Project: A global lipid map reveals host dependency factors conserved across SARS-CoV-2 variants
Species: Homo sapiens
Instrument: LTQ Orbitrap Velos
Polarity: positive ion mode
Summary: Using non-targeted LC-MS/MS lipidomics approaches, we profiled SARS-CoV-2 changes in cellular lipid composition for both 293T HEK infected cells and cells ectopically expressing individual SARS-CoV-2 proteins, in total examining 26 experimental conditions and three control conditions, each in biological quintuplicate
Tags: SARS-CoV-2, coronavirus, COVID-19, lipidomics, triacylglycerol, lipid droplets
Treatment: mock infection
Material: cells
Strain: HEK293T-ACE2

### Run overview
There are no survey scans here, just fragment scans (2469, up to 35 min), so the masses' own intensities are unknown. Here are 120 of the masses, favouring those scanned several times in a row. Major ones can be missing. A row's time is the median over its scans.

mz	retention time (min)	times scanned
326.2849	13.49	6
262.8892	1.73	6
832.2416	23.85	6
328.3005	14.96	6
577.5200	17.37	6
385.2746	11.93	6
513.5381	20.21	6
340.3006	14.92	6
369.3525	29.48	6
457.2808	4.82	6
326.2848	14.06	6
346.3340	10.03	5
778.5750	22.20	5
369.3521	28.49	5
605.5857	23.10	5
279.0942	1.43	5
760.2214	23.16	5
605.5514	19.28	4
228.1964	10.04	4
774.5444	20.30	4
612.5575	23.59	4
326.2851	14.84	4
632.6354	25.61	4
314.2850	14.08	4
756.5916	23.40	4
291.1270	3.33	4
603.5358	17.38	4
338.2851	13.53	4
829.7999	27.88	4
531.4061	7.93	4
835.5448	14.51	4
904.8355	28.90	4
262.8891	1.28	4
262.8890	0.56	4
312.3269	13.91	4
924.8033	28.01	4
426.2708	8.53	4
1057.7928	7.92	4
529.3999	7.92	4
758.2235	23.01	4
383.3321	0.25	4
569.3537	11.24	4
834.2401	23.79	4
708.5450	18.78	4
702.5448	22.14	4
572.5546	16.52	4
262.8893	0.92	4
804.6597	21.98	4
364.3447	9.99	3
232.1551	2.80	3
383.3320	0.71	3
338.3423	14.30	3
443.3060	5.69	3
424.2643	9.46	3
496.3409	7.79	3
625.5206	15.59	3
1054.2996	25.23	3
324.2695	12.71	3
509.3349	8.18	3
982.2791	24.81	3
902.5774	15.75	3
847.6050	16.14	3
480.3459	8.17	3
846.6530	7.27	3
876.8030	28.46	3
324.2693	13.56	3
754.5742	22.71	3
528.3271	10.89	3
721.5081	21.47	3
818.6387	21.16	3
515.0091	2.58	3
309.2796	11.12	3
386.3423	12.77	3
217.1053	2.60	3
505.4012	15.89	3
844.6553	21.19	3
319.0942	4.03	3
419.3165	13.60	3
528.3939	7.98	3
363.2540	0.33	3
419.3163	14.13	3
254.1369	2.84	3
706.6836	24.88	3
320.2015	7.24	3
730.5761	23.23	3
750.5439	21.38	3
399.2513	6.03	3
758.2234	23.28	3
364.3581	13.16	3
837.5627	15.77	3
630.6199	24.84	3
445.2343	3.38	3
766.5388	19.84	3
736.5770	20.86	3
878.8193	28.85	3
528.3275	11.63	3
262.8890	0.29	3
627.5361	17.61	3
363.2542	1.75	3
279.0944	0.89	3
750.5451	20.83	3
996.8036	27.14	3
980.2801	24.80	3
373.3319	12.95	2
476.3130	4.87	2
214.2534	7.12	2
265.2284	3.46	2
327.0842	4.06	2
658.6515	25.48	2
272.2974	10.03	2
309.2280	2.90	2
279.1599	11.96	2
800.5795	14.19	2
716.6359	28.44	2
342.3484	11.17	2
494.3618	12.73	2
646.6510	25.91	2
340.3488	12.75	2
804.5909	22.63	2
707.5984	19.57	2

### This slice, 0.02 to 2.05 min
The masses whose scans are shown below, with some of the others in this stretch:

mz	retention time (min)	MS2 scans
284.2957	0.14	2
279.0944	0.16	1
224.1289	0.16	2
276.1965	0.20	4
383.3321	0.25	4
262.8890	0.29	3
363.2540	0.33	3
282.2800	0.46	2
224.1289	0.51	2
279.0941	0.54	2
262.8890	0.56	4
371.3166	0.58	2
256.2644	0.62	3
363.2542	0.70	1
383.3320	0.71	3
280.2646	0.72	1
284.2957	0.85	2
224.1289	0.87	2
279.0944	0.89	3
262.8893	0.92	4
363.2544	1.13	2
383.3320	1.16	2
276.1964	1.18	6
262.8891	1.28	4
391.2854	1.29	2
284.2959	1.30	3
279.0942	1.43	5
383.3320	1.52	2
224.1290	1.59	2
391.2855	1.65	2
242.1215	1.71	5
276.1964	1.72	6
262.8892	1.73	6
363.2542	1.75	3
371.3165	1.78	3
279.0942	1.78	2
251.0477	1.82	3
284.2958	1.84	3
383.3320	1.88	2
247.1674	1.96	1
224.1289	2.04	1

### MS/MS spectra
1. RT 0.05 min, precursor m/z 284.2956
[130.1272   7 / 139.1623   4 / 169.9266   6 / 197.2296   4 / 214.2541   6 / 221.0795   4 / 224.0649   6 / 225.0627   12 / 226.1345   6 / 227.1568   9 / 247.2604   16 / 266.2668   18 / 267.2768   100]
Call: Tentative composition C18H38NO+. Some main peaks are unassigned, so the spectrum may be mixed.

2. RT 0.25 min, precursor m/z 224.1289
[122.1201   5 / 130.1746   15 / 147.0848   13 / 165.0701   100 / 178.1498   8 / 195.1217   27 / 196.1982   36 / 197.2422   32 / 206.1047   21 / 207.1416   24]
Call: Tentative composition C12H18NO3+. This scan alone may not settle the call. Some main peaks are unassigned, so the spectrum may be mixed.

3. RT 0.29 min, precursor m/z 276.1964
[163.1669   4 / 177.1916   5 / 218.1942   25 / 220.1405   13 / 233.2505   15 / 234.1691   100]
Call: Composition C17H26NO2+; not identified further. This scan alone may not settle the call. Some main peaks are unassigned, so the spectrum may be mixed.

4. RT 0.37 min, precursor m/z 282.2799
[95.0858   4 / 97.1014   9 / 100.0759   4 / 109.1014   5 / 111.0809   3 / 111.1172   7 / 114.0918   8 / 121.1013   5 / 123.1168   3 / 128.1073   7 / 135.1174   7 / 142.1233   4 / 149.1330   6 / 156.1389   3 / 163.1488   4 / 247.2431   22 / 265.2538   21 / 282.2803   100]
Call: Losses from the precursor: NH3 to 265.2538, H2O + NH3 to 247.2431. Fragment formulas: 265.2538 C18H33O+, 247.2431 C18H31+. A weak lead: FA 18:1 amide, C18H35NO, [M+H]+. Confidence 0.61.

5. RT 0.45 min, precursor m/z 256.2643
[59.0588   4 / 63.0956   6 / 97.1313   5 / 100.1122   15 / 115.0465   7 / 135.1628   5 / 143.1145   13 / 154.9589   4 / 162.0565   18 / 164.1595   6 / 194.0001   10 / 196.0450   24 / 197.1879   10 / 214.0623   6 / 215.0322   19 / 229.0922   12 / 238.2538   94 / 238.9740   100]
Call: Losses from the precursor: H2O to 238.2538. Low-mass fragments fit 100.1122 C6H14N+. Formula: undetermined. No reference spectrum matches.

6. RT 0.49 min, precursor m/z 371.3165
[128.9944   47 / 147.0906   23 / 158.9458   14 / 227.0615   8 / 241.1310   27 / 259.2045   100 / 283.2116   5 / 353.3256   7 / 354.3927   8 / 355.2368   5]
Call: Tentative composition C22H43O4+. This scan alone may not settle the call. Some main peaks are unassigned, so the spectrum may be mixed.

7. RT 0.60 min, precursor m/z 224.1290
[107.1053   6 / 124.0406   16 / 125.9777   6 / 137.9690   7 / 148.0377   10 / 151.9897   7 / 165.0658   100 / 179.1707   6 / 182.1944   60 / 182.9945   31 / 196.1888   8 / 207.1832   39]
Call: Tentative composition C12H18NO3+. This scan alone may not settle the call. Some main peaks are unassigned, so the spectrum may be mixed.

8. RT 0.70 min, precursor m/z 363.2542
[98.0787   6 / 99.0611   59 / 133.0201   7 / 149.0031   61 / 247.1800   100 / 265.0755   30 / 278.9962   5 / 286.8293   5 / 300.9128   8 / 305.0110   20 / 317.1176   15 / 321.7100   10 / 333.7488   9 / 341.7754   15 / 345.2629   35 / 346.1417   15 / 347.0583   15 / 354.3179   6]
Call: Tentative composition C22H35O4+. This scan alone may not settle the call. Some main peaks are unassigned, so the spectrum may be mixed.

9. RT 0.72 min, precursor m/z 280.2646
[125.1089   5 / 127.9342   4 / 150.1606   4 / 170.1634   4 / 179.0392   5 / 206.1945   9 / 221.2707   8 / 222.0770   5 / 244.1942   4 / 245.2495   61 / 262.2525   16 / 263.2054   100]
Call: Composition C18H34NO+; not identified further. This scan alone may not settle the call. Some main peaks are unassigned, so the spectrum may be mixed.

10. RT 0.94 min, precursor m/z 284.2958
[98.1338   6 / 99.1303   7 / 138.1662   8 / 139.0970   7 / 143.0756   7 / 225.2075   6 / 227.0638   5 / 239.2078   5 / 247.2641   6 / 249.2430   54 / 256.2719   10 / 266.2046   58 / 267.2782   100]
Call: Tentative composition C18H38NO+. Some main peaks are unassigned, so the spectrum may be mixed.

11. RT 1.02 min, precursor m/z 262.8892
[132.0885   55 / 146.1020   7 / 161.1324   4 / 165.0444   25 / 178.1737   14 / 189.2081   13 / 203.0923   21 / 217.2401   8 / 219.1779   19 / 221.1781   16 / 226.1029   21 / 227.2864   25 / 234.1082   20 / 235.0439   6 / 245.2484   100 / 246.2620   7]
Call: Reads as inorganic or metal-containing ion. This scan alone may not settle the call. Confidence 0.78.

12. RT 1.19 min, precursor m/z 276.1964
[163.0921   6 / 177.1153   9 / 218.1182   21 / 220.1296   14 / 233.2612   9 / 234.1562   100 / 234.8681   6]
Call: Tentative composition C17H26NO2+. This scan alone may not settle the call. Some main peaks are unassigned, so the spectrum may be mixed.

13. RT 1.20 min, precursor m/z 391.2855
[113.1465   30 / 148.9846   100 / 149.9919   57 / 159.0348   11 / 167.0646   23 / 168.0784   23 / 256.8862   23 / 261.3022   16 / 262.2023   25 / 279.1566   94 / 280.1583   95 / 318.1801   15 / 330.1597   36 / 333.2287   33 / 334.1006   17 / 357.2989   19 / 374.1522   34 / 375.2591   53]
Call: Tentative composition C24H39O4+. This scan alone may not settle the call. Some main peaks are unassigned, so the spectrum may be mixed.

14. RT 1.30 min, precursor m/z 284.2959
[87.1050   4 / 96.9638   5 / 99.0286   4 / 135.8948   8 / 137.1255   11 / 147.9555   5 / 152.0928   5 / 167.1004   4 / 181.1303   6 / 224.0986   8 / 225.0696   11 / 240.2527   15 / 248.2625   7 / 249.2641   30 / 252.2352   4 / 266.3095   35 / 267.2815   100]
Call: Tentative composition C18H38NO+. Some main peaks are unassigned, so the spectrum may be mixed.

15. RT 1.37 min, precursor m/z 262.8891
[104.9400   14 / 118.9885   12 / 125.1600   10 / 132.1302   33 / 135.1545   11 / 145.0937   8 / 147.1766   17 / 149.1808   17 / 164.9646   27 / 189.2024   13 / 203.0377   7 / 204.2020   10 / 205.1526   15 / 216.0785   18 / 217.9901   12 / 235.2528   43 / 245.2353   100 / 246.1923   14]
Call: Reads as inorganic or metal-containing ion. This scan alone may not settle the call. Confidence 0.78.

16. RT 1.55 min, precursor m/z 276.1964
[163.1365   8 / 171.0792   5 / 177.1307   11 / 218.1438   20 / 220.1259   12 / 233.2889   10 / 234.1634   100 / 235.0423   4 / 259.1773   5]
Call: Tentative composition C17H26NO2+. This scan alone may not settle the call.

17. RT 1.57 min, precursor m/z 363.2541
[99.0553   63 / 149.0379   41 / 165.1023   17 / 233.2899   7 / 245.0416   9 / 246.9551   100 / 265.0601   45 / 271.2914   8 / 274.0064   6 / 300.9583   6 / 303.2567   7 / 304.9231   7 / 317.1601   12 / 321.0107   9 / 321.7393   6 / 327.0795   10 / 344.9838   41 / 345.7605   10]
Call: Tentative composition C22H35O4+. This scan alone may not settle the call. Some main peaks are unassigned, so the spectrum may be mixed.

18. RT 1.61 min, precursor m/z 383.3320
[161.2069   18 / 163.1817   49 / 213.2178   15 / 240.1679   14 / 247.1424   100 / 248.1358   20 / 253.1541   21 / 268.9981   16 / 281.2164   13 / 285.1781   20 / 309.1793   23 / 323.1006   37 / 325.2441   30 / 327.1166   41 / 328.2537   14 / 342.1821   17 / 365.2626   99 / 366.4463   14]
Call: Tentative composition C27H43O+. This scan alone may not settle the call. Some main peaks are unassigned, so the spectrum may be mixed.

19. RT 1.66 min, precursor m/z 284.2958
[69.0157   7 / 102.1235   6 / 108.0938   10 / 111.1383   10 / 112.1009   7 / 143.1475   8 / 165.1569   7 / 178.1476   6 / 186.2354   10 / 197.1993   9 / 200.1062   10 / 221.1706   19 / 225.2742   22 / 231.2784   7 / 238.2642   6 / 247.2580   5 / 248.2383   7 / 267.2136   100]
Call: Tentative composition C18H38NO+. Some main peaks are unassigned, so the spectrum may be mixed.

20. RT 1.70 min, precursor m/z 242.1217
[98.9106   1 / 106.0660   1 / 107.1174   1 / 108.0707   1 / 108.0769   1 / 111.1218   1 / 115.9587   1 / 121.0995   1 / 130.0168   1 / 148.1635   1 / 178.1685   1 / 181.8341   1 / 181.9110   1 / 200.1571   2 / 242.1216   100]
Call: Tentative composition C12H20NO2S+. This scan alone may not settle the call.

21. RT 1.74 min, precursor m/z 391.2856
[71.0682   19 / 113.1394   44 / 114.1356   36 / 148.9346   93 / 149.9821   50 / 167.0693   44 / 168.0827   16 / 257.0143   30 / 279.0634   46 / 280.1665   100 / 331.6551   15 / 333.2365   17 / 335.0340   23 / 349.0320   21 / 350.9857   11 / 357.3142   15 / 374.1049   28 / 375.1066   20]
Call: Tentative composition C24H39O4+. Some main peaks are unassigned, so the spectrum may be mixed.

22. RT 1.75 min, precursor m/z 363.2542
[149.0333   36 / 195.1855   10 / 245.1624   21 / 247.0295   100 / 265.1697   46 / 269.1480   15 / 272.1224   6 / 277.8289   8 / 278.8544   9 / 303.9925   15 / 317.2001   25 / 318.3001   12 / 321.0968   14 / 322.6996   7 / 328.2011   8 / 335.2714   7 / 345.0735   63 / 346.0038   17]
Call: Composition C22H35O4+; not identified further. This scan alone may not settle the call. Some main peaks are unassigned, so the spectrum may be mixed.

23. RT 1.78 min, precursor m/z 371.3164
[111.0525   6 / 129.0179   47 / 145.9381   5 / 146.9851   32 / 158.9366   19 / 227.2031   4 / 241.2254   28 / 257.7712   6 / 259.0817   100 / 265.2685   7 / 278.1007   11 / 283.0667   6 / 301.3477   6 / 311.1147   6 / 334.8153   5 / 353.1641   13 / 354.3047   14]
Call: Tentative composition C22H43O4+. Some main peaks are unassigned, so the spectrum may be mixed.

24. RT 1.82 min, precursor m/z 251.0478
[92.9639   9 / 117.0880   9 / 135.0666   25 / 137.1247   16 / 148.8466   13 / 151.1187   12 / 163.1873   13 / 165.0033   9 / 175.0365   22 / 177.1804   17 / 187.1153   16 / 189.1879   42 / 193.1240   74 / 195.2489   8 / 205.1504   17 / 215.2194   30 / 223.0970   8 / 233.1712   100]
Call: Formula: undetermined. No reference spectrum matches.

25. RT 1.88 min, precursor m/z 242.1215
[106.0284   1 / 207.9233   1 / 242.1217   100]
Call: Tentative composition C12H20NO2S+. This scan alone may not settle the call.

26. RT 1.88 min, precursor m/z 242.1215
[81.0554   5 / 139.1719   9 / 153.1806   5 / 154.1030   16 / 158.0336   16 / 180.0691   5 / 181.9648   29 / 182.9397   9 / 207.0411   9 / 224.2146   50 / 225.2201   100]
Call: Tentative composition C12H20NO2S+. This scan alone may not settle the call. Some main peaks are unassigned, so the spectrum may be mixed.

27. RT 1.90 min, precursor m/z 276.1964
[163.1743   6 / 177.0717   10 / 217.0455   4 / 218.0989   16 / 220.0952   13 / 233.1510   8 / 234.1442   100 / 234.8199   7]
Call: Composition C17H26NO2+; not identified further. This scan alone may not settle the call. Some main peaks are unassigned, so the spectrum may be mixed.

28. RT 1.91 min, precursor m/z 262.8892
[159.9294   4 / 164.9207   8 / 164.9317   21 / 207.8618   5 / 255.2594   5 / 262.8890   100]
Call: Reads as inorganic or metal-containing ion. Confidence 0.65.

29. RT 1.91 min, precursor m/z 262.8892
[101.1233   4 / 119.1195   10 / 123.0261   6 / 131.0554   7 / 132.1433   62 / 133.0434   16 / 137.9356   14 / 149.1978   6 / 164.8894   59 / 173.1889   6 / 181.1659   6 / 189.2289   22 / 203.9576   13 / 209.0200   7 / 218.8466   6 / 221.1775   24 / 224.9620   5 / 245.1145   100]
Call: Reads as inorganic or metal-containing ion. This scan alone may not settle the call. Confidence 0.78.

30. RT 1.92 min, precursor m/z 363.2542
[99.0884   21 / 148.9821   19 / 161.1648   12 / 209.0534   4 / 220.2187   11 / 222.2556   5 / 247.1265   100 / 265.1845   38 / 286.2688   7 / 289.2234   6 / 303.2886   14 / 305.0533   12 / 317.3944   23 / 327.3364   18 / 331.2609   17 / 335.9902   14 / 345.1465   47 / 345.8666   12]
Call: Tentative composition C22H35O4+. This scan alone may not settle the call. Some main peaks are unassigned, so the spectrum may be mixed.

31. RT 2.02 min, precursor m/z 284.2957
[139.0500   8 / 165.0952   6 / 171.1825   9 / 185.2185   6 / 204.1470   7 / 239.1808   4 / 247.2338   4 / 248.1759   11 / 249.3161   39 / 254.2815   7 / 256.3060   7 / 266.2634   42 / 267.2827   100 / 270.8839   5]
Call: Tentative composition C18H38NO+. Some main peaks are unassigned, so the spectrum may be mixed.

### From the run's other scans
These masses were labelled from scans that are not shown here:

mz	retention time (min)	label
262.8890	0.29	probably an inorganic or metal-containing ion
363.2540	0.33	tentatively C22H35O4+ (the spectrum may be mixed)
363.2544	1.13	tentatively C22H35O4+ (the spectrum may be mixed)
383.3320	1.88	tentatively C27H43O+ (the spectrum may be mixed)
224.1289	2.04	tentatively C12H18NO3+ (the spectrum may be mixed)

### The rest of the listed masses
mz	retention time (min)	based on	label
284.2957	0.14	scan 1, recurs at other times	tentatively C18H38NO+ (the spectrum may be mixed) (perhaps background, or a peak's tail)
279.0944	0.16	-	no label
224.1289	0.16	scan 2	tentatively C12H18NO3+ (the spectrum may be mixed)
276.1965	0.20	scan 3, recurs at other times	probably C17H26NO2+ (the spectrum may be mixed) (perhaps background, or a peak's tail)
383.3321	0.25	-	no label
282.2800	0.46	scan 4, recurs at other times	tentatively FA 18:1 amide, C18H35NO [M+H]+, usually a lab contaminant (perhaps background, or a peak's tail)
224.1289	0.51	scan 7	tentatively C12H18NO3+ (the spectrum may be mixed)
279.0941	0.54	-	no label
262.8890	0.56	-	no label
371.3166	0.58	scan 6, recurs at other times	tentatively C22H43O4+ (the spectrum may be mixed) (perhaps background, or a peak's tail)
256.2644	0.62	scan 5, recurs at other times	no label (perhaps background, or a peak's tail)
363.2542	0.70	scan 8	tentatively C22H35O4+ (the spectrum may be mixed)
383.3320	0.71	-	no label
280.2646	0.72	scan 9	probably C18H34NO+ (the spectrum may be mixed)
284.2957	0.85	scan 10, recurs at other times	tentatively C18H38NO+ (the spectrum may be mixed) (perhaps background, or a peak's tail)
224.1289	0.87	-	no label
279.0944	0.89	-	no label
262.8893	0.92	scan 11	probably an inorganic or metal-containing ion
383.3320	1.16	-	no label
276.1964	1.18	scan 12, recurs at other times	tentatively C17H26NO2+ (the spectrum may be mixed) (perhaps background, or a peak's tail)
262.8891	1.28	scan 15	probably an inorganic or metal-containing ion
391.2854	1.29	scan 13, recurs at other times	tentatively C24H39O4+ (the spectrum may be mixed) (perhaps background, or a peak's tail)
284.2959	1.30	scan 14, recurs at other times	tentatively C18H38NO+ (the spectrum may be mixed) (perhaps background, or a peak's tail)
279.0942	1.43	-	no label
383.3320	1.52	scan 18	tentatively C27H43O+ (the spectrum may be mixed)
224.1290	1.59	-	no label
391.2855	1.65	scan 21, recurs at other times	tentatively C24H39O4+ (the spectrum may be mixed) (perhaps background, or a peak's tail)
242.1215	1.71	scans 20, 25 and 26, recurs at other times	tentatively C12H20NO2S+ (perhaps background, or a peak's tail)
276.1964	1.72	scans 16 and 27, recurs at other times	tentatively C17H26NO2+ (perhaps background, or a peak's tail)
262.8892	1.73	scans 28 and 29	probably an inorganic or metal-containing ion
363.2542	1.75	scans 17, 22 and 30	tentatively C22H35O4+ (the spectrum may be mixed)
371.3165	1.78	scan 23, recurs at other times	tentatively C22H43O4+ (the spectrum may be mixed) (perhaps background, or a peak's tail)
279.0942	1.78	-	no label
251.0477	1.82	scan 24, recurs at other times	no label (perhaps background, or a peak's tail)
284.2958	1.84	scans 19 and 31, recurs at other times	tentatively C18H38NO+ (the spectrum may be mixed) (perhaps background, or a peak's tail)
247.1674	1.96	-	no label